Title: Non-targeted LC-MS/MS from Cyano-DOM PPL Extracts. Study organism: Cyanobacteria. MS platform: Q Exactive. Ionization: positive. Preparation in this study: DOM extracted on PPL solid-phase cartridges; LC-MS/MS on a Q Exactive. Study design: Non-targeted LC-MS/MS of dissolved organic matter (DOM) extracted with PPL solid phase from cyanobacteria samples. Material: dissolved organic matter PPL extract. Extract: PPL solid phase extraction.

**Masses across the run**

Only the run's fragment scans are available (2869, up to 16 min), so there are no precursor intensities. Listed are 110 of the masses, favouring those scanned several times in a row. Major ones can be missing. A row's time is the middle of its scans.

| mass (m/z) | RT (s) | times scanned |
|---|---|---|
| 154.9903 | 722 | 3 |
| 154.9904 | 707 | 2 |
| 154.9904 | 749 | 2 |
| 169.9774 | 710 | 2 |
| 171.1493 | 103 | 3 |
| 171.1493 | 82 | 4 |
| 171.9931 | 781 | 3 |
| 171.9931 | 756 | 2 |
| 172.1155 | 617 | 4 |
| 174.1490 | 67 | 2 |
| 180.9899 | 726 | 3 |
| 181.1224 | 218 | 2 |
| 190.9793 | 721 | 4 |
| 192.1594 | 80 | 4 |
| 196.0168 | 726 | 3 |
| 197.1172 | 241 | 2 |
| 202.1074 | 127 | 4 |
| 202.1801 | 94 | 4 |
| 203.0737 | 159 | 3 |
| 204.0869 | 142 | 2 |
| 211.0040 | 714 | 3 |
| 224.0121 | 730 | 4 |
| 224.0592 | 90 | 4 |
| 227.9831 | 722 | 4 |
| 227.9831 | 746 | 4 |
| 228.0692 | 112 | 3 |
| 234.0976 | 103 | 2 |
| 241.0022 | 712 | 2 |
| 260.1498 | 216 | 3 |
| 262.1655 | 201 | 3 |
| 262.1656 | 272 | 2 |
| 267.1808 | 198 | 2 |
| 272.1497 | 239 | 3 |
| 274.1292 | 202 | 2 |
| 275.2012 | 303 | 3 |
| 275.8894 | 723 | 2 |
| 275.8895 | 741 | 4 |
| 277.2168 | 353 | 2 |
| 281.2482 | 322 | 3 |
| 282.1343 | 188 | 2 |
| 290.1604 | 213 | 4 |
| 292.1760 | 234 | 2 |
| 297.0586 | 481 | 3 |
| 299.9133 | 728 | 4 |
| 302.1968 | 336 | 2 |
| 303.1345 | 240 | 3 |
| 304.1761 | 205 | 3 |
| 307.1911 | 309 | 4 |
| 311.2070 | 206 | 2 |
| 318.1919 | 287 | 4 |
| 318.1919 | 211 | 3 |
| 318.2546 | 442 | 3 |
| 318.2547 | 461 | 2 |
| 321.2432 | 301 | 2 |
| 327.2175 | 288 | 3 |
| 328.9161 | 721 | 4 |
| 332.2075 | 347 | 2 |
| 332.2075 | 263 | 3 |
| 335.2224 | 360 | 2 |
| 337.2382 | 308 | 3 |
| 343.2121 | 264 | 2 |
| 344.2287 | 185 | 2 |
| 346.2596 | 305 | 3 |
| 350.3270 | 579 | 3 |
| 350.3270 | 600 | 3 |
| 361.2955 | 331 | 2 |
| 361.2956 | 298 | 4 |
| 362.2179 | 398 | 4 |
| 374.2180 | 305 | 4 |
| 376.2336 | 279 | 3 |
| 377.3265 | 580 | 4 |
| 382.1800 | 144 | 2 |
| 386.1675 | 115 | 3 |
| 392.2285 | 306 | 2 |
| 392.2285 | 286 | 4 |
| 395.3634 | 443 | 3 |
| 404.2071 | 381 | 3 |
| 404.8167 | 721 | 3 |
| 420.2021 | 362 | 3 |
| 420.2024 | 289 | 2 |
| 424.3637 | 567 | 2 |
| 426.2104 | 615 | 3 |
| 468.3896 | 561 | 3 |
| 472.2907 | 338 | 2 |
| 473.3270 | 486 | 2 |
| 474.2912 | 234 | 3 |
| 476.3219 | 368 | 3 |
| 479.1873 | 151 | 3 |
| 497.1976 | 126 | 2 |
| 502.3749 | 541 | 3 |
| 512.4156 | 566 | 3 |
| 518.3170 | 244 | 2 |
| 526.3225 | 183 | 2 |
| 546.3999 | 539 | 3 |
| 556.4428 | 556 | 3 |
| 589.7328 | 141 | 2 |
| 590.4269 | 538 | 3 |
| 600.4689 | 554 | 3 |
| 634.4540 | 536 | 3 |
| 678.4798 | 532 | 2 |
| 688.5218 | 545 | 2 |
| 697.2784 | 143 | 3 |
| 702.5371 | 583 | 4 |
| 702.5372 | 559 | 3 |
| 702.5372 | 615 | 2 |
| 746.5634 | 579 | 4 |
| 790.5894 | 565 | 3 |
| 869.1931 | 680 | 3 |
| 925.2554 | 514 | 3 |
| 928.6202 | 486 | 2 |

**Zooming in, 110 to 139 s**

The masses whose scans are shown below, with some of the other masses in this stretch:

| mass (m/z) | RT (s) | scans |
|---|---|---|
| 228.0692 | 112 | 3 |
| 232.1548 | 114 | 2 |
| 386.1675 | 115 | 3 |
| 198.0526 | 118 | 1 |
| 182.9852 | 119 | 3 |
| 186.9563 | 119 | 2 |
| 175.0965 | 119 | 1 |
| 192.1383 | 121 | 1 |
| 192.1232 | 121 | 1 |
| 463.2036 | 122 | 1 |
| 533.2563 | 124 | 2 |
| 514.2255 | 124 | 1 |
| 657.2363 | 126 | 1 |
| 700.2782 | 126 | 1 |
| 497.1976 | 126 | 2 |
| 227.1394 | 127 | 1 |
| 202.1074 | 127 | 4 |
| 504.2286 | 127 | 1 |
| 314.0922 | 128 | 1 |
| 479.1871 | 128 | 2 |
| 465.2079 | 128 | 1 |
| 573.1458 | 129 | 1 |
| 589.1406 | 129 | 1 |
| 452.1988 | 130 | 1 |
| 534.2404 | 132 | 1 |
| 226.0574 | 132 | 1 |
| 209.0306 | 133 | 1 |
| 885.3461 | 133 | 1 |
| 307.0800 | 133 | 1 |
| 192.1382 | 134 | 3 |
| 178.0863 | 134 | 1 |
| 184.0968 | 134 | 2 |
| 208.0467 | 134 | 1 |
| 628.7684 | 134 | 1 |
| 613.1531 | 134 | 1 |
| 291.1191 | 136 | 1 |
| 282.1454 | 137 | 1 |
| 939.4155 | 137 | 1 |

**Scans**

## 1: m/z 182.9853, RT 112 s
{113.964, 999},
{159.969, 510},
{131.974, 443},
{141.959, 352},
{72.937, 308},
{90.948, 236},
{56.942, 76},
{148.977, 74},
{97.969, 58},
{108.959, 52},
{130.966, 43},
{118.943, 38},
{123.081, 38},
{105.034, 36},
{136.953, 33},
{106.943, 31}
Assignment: Reads as inorganic or metal-containing ion. (p = 0.80)

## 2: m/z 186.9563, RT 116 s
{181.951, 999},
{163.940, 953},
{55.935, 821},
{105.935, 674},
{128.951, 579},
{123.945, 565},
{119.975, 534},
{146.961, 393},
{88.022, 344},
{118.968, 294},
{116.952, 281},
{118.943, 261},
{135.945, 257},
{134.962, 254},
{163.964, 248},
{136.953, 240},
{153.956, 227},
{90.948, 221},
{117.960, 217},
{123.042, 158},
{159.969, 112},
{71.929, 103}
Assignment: Reads as inorganic or metal-containing ion. (p = 0.80)

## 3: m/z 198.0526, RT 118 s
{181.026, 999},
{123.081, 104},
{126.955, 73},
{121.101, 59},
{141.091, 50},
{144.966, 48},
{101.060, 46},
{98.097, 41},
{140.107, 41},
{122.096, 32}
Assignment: Neutral losses: NH3 to 181.026. Formula candidates: C5H13NO5P+ 0.37; C6H13ClNO4+ 0.11. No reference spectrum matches.

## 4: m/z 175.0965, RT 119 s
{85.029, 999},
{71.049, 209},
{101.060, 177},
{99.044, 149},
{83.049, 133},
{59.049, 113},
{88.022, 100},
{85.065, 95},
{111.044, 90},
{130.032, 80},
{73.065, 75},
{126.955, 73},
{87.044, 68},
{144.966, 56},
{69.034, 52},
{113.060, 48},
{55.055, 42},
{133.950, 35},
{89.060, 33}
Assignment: Composition C8H15O4+; not identified further. (p = 1.00).
Fragment ions:
55.055 C4H7+
59.049 C3H7O+
69.034 C4H5O+
71.049 C4H7O+
73.065 C4H9O+
83.049 C5H7O+ (loss of C3H8O3)
85.029 C4H5O2+ (loss of C4H10O2)
85.065 C5H9O+ (loss of C3H6O3)
87.044 C4H7O2+ (loss of C4H8O2)
99.044 C5H7O2+ (loss of C3H8O2)
101.060 C5H9O2+ (loss of C3H6O2)
111.044 C6H7O2+
113.060 C6H9O2+ (loss of C2H6O2)

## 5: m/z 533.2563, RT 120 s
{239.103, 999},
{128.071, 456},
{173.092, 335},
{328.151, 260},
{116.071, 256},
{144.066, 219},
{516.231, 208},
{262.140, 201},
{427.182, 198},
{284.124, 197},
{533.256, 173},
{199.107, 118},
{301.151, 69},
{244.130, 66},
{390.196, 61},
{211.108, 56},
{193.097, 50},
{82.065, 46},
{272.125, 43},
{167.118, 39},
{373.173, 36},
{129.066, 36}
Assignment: C21H37N6O10+; most likely C21H36N6O10 as [M+H]+. No structure assigned. (p = 0.75).
Fragment ions:
82.065 C5H8N+
116.071 C5H10NO2+
128.071 C6H10NO2+
144.066 C6H10NO3+
173.092 C7H13N2O3+
193.097 C10H13N2O2+
199.107 C9H15N2O3+
211.108 C10H15N2O3+
239.103 C11H15N2O4+
244.130 C10H18N3O4+
262.140 C10H20N3O5+
272.125 C11H18N3O5+
284.124 C12H18N3O5+
328.151 C14H22N3O6+
427.182 C18H27N4O8+
516.231 C21H34N5O10+ (loss of NH3)
533.256 precursor

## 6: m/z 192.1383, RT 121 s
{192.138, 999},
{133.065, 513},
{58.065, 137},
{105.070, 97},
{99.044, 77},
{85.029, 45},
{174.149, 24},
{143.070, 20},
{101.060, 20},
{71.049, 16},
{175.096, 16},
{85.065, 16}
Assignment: C12H18NO+; most likely C12H17NO as [M+H]+. No structure assigned. (p = 0.79).
Fragment ions:
58.065 C3H8N+
105.070 C8H9+ (loss of C4H9NO)
133.065 C9H9O+ (loss of C3H9N)
192.138 precursor
Ranked candidates:
(4-acetylphenyl)methyl-trimethylazanium, CC(=O)c1ccc(C[N+](C)(C)C)cc1 as [M]+ (18%)
6-MAPDB, CNC(C)Cc1ccc2c(c1)OCC2 as [M+H]+ (3%)
something else (79%)

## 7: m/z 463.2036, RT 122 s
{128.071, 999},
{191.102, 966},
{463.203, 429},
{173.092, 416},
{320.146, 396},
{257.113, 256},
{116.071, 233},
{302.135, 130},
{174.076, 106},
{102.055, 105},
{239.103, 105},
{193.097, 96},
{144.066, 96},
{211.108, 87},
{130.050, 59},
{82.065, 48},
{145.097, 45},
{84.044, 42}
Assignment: C18H31N4O10+; most likely C18H30N4O10 as [M+H]+. No structure assigned. (p = 0.97).
Fragment ions:
82.065 C5H8N+
84.044 C4H6NO+
102.055 C4H8NO2+
116.071 C5H10NO2+
128.071 C6H10NO2+
130.050 C5H8NO3+
144.066 C6H10NO3+
145.097 C6H13N2O2+
173.092 C7H13N2O3+
174.076 C7H12NO4+
191.102 C7H15N2O4+
193.097 C10H13N2O2+
211.108 C10H15N2O3+
239.103 C11H15N2O4+
257.113 C11H17N2O5+
302.135 C12H20N3O6+
320.146 C12H22N3O7+
463.203 precursor
Ranked candidates for C18H30N4O10 [M+H]+:
CC(O)C(=O)NC(C)C(=O)NC(CCC(=O)NC(CCCC(N)C(=O)O)C(=O)O)C(=O)O (in silico) (22%)
something else (78%)

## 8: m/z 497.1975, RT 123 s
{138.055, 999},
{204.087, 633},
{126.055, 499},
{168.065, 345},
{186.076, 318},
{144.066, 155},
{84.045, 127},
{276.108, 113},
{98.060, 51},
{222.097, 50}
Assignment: [M+H]+, C19H32N2O13, CC(=O)NC1C(OC2C(CO)OC(O)C(NC(C)=O)C2OC(C)C(=O)O)OC(CO)C(O)C1O, (NAG)(NAM)-None [level 2].
Fragment ions:
84.045 C4H6NO+
98.060 C5H8NO+
126.055 C6H8NO2+
138.055 C7H8NO2+
144.066 C6H10NO3+
168.065 C8H10NO3+
186.076 C8H12NO4+
204.087 C8H14NO5+ HexNAc oxonium
276.108 C11H18NO7+ from *C1C(CO)OC(O)C(NC(C)=O)C1OC(C)C(=O)O

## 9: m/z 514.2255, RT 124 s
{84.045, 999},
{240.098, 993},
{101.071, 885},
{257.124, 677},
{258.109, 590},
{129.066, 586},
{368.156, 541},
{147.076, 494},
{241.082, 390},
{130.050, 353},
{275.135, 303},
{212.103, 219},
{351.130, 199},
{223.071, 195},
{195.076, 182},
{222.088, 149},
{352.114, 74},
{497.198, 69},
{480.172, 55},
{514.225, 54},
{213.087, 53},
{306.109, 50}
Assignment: Appears at about the same time as scan 8, and together they fit one molecule, C19H32N2O13, as [M+H]+ there and [M+NH4]+ here. From this scan alone: C20H32N7O9+; most likely C20H31N7O9 as [M+H]+. No structure assigned. (p = 0.75).
Fragment ions:
84.045 C4H6NO+
101.071 C4H9N2O+
129.066 C5H9N2O2+
130.050 C5H8NO3+
147.076 C5H11N2O3+
195.076 C9H11N2O3+
212.103 C9H14N3O3+
213.087 C9H13N2O4+
222.088 C10H12N3O3+
223.071 C10H11N2O4+
240.098 C10H14N3O4+
241.082 C10H13N2O5+
258.109 C10H16N3O5+
275.135 C10H19N4O5+
306.109 C14H16N3O5+
351.130 C15H19N4O6+
352.114 C15H18N3O7+
368.156 C15H22N5O6+
497.198 C20H29N6O9+ (loss of NH3)
514.225 precursor
Ranked candidates for C20H31N7O9 [M+H]+:
NC(=O)CCC(NC(=O)C(CCC(N)=O)NC(=O)C(CCC(N)=O)NC(=O)C1CCC(=O)N1)C(=O)O (in silico) (13%)
something else (87%)

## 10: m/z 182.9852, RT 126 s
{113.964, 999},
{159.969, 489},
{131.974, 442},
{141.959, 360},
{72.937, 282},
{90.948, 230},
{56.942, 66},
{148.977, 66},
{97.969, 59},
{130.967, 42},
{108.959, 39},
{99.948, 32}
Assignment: Reads as inorganic or metal-containing ion. (p = 0.80)

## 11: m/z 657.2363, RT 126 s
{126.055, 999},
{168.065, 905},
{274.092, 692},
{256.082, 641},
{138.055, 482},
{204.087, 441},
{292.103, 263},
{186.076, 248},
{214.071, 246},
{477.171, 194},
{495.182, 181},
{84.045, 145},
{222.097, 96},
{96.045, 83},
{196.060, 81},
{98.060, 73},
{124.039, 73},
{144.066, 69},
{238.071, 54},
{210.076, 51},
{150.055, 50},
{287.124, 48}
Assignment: Composition C25H41N2O18+; not identified further. (p = 1.00). Class: Organooxygen compounds.
Fragment ions:
84.045 C4H6NO+
96.045 C5H6NO+
98.060 C5H8NO+
124.039 C6H6NO2+
126.055 C6H8NO2+
138.055 C7H8NO2+
144.066 C6H10NO3+
150.055 C8H8NO2+
168.065 C8H10NO3+
186.076 C8H12NO4+
196.060 C9H10NO4+
204.087 C8H14NO5+
210.076 C10H12NO4+
214.071 C9H12NO5+
222.097 C8H16NO6+
238.071 C11H12NO5+
256.082 C11H14NO6+
274.092 C11H16NO7+
287.124 C12H19N2O6+
292.103 C11H18NO8+
477.171 C19H29N2O12+
495.182 C19H31N2O13+

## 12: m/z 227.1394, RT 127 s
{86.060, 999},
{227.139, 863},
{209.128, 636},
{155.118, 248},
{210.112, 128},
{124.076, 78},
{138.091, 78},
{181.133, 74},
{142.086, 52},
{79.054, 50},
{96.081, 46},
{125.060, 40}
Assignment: Composition C11H19N2O3+; not identified further. (p = 0.99).
Fragment ions:
79.054 C6H7+
86.060 C4H8NO+
96.081 C6H10N+
124.076 C7H10NO+
125.060 C7H9O2+
138.091 C8H12NO+ (loss of C3H7NO2)
142.086 C7H12NO2+ (loss of C4H7NO)
155.118 C8H15N2O+ (loss of C3H4O2)
181.133 C10H17N2O+ (loss of CH2O2)
209.128 C11H17N2O2+ (loss of H2O)
210.112 C11H16NO3+ (loss of NH3)
227.139 precursor

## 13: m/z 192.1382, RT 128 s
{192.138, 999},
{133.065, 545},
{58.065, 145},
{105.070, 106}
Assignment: Composition C12H18NO+; not identified further. (p = 0.91).
Fragment ions:
58.065 C3H8N+
105.070 C8H9+ (loss of C4H9NO)
133.065 C9H9O+ (loss of C3H9N)
192.138 precursor

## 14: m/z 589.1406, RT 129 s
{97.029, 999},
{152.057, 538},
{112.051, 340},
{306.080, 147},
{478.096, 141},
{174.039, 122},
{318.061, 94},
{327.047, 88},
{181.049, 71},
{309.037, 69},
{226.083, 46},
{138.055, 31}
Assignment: [M+H]+ of C19H25N8O12P; a weak lead is Nc1ccn(C2OC(COP(=O)(O)OC3C(CO)OC(n4cnc5c(=O)[nH]c(N)nc54)C3O)C(O)C2O)c(=O)n1 or something close to it. (p = 0.52).
Fragment ions:
97.029 C5H5O2+
112.051 C4H6N3O+
152.057 C5H6N5O+
174.039 C4H6N4O4+•
Ranked candidates for C19H25N8O12P [M+H]+:
Nc1ccn(C2OC(COP(=O)(O)OC3C(CO)OC(n4cnc5c(=O)[nH]c(N)nc54)C3O)C(O)C2O)c(=O)n1 (16%)
Nc1ccn(C2OC(CO)C(OP(=O)(O)OCC3OC(n4cnc5c(=O)[nH]c(N)nc54)C(O)C3O)C2O)c(=O)n1 (6%)
N=c1ccn(C2OC(CO)C(O)C2OP(=O)(O)OCC2OC(n3cnc4c(O)nc(=N)[nH]c43)C(O)C2O)c(O)n1 (3%)
something else (75%)

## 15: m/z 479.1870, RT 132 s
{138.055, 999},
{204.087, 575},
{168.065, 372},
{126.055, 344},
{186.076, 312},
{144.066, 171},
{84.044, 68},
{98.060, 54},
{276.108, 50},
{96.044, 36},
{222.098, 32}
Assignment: Elutes with scan 8, and the two masses fit one molecule, C19H32N2O13, as [M+H]+ there and [M+H-H2O]+ here. [M+H-H2O]+ of C19H32N2O13; probably (NAG)(NAM)-None, CC(=O)NC1C(OC2C(CO)OC(O)C(NC(C)=O)C2OC(C)C(=O)O)OC(CO)C(O)C1O or a near isomer. (p = 0.82).
Fragment ions:
84.044 C4H6NO+
98.060 C5H8NO+
126.055 C6H8NO2+
138.055 C7H8NO2+
144.066 C6H10NO3+
168.065 C8H10NO3+
186.076 C8H12NO4+
204.087 C8H14NO5+
276.108 C11H18NO7+
Ranked candidates:
(NAG)(NAM)-None, CC(=O)NC1C(OC2C(CO)OC(O)C(NC(C)=O)C2OC(C)C(=O)O)OC(CO)C(O)C1O as [M+H-H2O]+ (48%)
(NAG)(anNAM)-None, CC(=O)NC1C(OC2C3COC(O3)C(NC(C)=O)C2OC(C)C(=O)O)OC(CO)C(O)C1O as [M+H]+ (7%)
beta-MurNAc-(1->4)-GlcpNAc, CC(=O)NC1C(O)OC(CO)C(OC2OC(CO)C(O)C(OC(C)C(=O)O)C2NC(C)=O)C1O as [M+H-H2O]+ (7%)
CC(=O)NC1C(OC(=O)C(C)OC2C(O)C(CO)OC(O)C2NC(C)=O)OC(CO)C(O)C1O as [M+H-H2O]+ (3%)
something else (35%)

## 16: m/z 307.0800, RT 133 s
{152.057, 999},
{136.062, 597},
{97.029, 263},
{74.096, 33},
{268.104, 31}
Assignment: Fragments with one fitting formula: 136.062 C5H6N5+, 97.029 C5H5O2+. Formula candidates: C12H15N6S2+ 0.12. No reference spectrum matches.

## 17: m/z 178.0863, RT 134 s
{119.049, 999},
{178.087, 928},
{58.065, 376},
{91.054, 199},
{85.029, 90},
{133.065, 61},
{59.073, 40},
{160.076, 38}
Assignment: Composition C10H12NO2+; not identified further. (p = 0.99).
Fragment ions:
58.065 C3H8N+
85.029 C4H5O2+ (loss of C6H7N)
91.054 C7H7+ (loss of C3H5NO2)
119.049 C8H7O+ (loss of C2H5NO)
133.065 C9H9O+ (loss of CH3NO)
178.087 precursor
Ranked candidates for C10H13NO3 [M+H-H2O]+:
N-Acetyldopamine, CC(=O)NCCc1ccc(O)c(O)c1 (28%)
something else (72%)

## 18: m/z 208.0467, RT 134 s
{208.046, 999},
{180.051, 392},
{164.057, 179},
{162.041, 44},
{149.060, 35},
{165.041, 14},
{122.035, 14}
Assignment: Pterin-6-carboxylic acid, C7H5N5O3, [M+H]+, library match (level 2). SMILES Nc1nc(=O)c2nc(C(=O)O)cnc2[nH]1.
Fragment ions:
122.035 C5H4N3O+ (loss of C2H2N2O2)
162.041 C6H4N5O+ (loss of CH2O2)
164.057 C6H6N5O+ (loss of CO2)
165.041 C6H5N4O2+ (loss of HNCO)
180.051 C6H6N5O2+ (loss of CO)
208.046 precursor

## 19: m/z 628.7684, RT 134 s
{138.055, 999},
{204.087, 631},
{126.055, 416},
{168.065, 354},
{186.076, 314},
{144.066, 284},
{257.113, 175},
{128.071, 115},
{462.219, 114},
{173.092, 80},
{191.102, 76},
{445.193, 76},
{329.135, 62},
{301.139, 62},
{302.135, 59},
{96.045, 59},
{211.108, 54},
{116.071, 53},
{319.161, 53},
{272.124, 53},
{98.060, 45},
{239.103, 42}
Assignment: Fragments with one fitting formula: 173.092 C7H13N2O3+, 144.066 C6H10NO3+, 128.071 C6H10NO2+, 126.055 C6H8NO2+, 116.071 C5H10NO2+, 96.045 C5H6NO+. Formula: undetermined. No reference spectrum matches.

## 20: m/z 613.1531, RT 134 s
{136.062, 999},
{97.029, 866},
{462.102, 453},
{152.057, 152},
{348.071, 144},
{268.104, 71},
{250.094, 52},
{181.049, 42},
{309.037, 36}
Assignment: C20H26N10O11P+; most likely C20H25N10O11P as [M+H]+. No structure assigned. (p = 0.97).
Fragment ions:
97.029 C5H5O2+
136.062 C5H6N5+
152.057 C5H6N5O+
Ranked candidates for C20H25N10O11P [M+H]+:
Nc1nc2c(ncn2C2OC(CO)C(OP(=O)(O)OCC3OC(n4cnc5c(N)ncnc54)C(O)C3O)C2O)c(=O)[nH]1 (14%)
Nc1nc2c(ncn2C2OC(CO)C(O)C2OP(=O)(O)OCC2OC(n3cnc4c(N)ncnc43)C(O)C2O)c(=O)[nH]1 (10%)
Nc1nc2c(ncn2C2OC(COP(=O)(O)OC3C(CO)OC(n4cnc5c(N)ncnc54)C3O)C(O)C2O)c(=O)[nH]1 (8%)
something else (68%)

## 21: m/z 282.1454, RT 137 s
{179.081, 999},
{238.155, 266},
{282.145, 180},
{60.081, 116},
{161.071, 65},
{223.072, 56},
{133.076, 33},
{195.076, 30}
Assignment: Tentative composition C13H20N3O4+. (p = 0.67).
Fragment ions:
60.081 C3H10N+
161.071 C9H9N2O+
179.081 C9H11N2O2+
223.072 C10H11N2O4+ (loss of C3H9N)
238.155 C12H20N3O2+ (loss of CO2)
282.145 precursor

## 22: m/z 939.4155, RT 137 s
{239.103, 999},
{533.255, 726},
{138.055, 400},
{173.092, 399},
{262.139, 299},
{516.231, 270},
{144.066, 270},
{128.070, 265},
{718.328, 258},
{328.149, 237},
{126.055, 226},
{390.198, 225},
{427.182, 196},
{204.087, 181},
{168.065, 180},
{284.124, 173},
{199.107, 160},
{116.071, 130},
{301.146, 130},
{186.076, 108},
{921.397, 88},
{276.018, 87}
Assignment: (NAG)(NAM)-AqmA, CC(=O)NC1C(OC2C(CO)OC(O)C(NC(C)=O)C2OC(C)C(=O)NC(C)C(=O)NC(CCC(=O)NC(CCCC(N)C(=O)O)C(=O)NC(C)C(=O)O)C(N)=O)OC(CO)C(O)C1O or a close isomer (C37H62N8O20, [M+H]+). (p = 0.93).
Fragment ions:
116.071 C5H10NO2+
126.055 C6H8NO2+
128.070 C6H10NO2+
138.055 C7H8NO2+
144.066 C6H10NO3+
168.065 C8H10NO3+
173.092 C7H13N2O3+
186.076 C8H12NO4+
199.107 C9H15N2O3+
204.087 C8H14NO5+
239.103 C11H15N2O4+
262.139 C10H20N3O5+
Ranked candidates for C37H62N8O20 [M+H]+:
(NAG)(NAM)-AqmA, CC(=O)NC1C(OC2C(CO)OC(O)C(NC(C)=O)C2OC(C)C(=O)NC(C)C(=O)NC(CCC(=O)NC(CCCC(N)C(=O)O)C(=O)NC(C)C(=O)O)C(N)=O)OC(CO)C(O)C1O (11%)
something else (89%)

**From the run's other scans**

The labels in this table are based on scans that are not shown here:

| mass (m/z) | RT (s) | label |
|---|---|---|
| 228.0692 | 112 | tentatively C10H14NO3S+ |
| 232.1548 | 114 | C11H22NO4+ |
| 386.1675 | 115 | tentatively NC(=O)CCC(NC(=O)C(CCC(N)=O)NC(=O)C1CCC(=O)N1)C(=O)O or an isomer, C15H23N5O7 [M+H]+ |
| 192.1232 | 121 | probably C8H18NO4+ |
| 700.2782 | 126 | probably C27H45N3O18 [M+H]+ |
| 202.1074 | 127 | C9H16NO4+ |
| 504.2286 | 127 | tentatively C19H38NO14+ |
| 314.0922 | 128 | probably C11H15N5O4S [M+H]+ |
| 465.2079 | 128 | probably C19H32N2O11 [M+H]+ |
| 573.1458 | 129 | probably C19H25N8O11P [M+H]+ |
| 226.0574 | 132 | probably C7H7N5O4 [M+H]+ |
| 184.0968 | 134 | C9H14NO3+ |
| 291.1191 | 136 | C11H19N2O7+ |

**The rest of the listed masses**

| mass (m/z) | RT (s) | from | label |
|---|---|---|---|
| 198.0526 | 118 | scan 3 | not assigned |
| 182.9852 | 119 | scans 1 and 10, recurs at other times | probably an inorganic or metal-containing ion (perhaps background, or a peak's tail) |
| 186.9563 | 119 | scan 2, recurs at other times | probably an inorganic or metal-containing ion (perhaps background, or a peak's tail) |
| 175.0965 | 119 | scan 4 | C8H15O4+ |
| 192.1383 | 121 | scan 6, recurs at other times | probably C12H17NO [M+H]+ (perhaps background, or a peak's tail) |
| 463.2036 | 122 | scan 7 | probably C18H30N4O10 [M+H]+ |
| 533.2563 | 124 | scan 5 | probably C21H36N6O10 [M+H]+ |
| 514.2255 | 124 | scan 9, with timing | probably C20H31N7O9 [M+H]+, though it may just be [M+NH4]+ of the molecule that gives 497.1976 (putatively (NAG)(NAM)-None) |
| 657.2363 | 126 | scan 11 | C25H41N2O18+ |
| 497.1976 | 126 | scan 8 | putatively (NAG)(NAM)-None, C19H32N2O13 [M+H]+ |
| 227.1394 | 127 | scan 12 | C11H19N2O3+ |
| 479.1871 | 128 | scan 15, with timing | probably [M+H-H2O]+ of the molecule that gives 497.1976 (putatively (NAG)(NAM)-None) |
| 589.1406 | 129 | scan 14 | tentatively Nc1ccn(C2OC(COP(=O)(O)OC3C(CO)OC(n4cnc5c(=O)[nH]c(N)nc54)C3O)C(O)C2O)c(=O)n1 or an isomer, C19H25N8O12P [M+H]+ |
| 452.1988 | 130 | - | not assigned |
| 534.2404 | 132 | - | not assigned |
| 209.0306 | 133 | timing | probably [M+H-NH3]+ of the molecule that gives 226.0574 (C7H7N5O4) |
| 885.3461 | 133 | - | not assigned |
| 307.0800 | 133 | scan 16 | not assigned |
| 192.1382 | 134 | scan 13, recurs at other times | C12H18NO+ (perhaps background, or a peak's tail) |
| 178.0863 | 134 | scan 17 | C10H12NO2+ |
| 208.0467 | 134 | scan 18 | putatively Pterin-6-carboxylic acid, C7H5N5O3 [M+H]+ |
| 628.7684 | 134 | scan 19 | not assigned |
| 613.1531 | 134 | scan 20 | probably C20H25N10O11P [M+H]+ |
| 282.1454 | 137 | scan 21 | tentatively C13H20N3O4+ |
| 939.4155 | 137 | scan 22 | (NAG)(NAM)-AqmA or an isomer, C37H62N8O20 [M+H]+ |

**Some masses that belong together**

- At 126 s, 2 masses probably come from one molecule, putatively (NAG)(NAM)-None (C19H32N2O13): 497.1976 [M+H]+ and 479.1871 [M+H-H2O]+.
- At 132 s, 2 masses probably come from one molecule, C7H7N5O4: 226.0574 [M+H]+ and 209.0306 [M+H-NH3]+.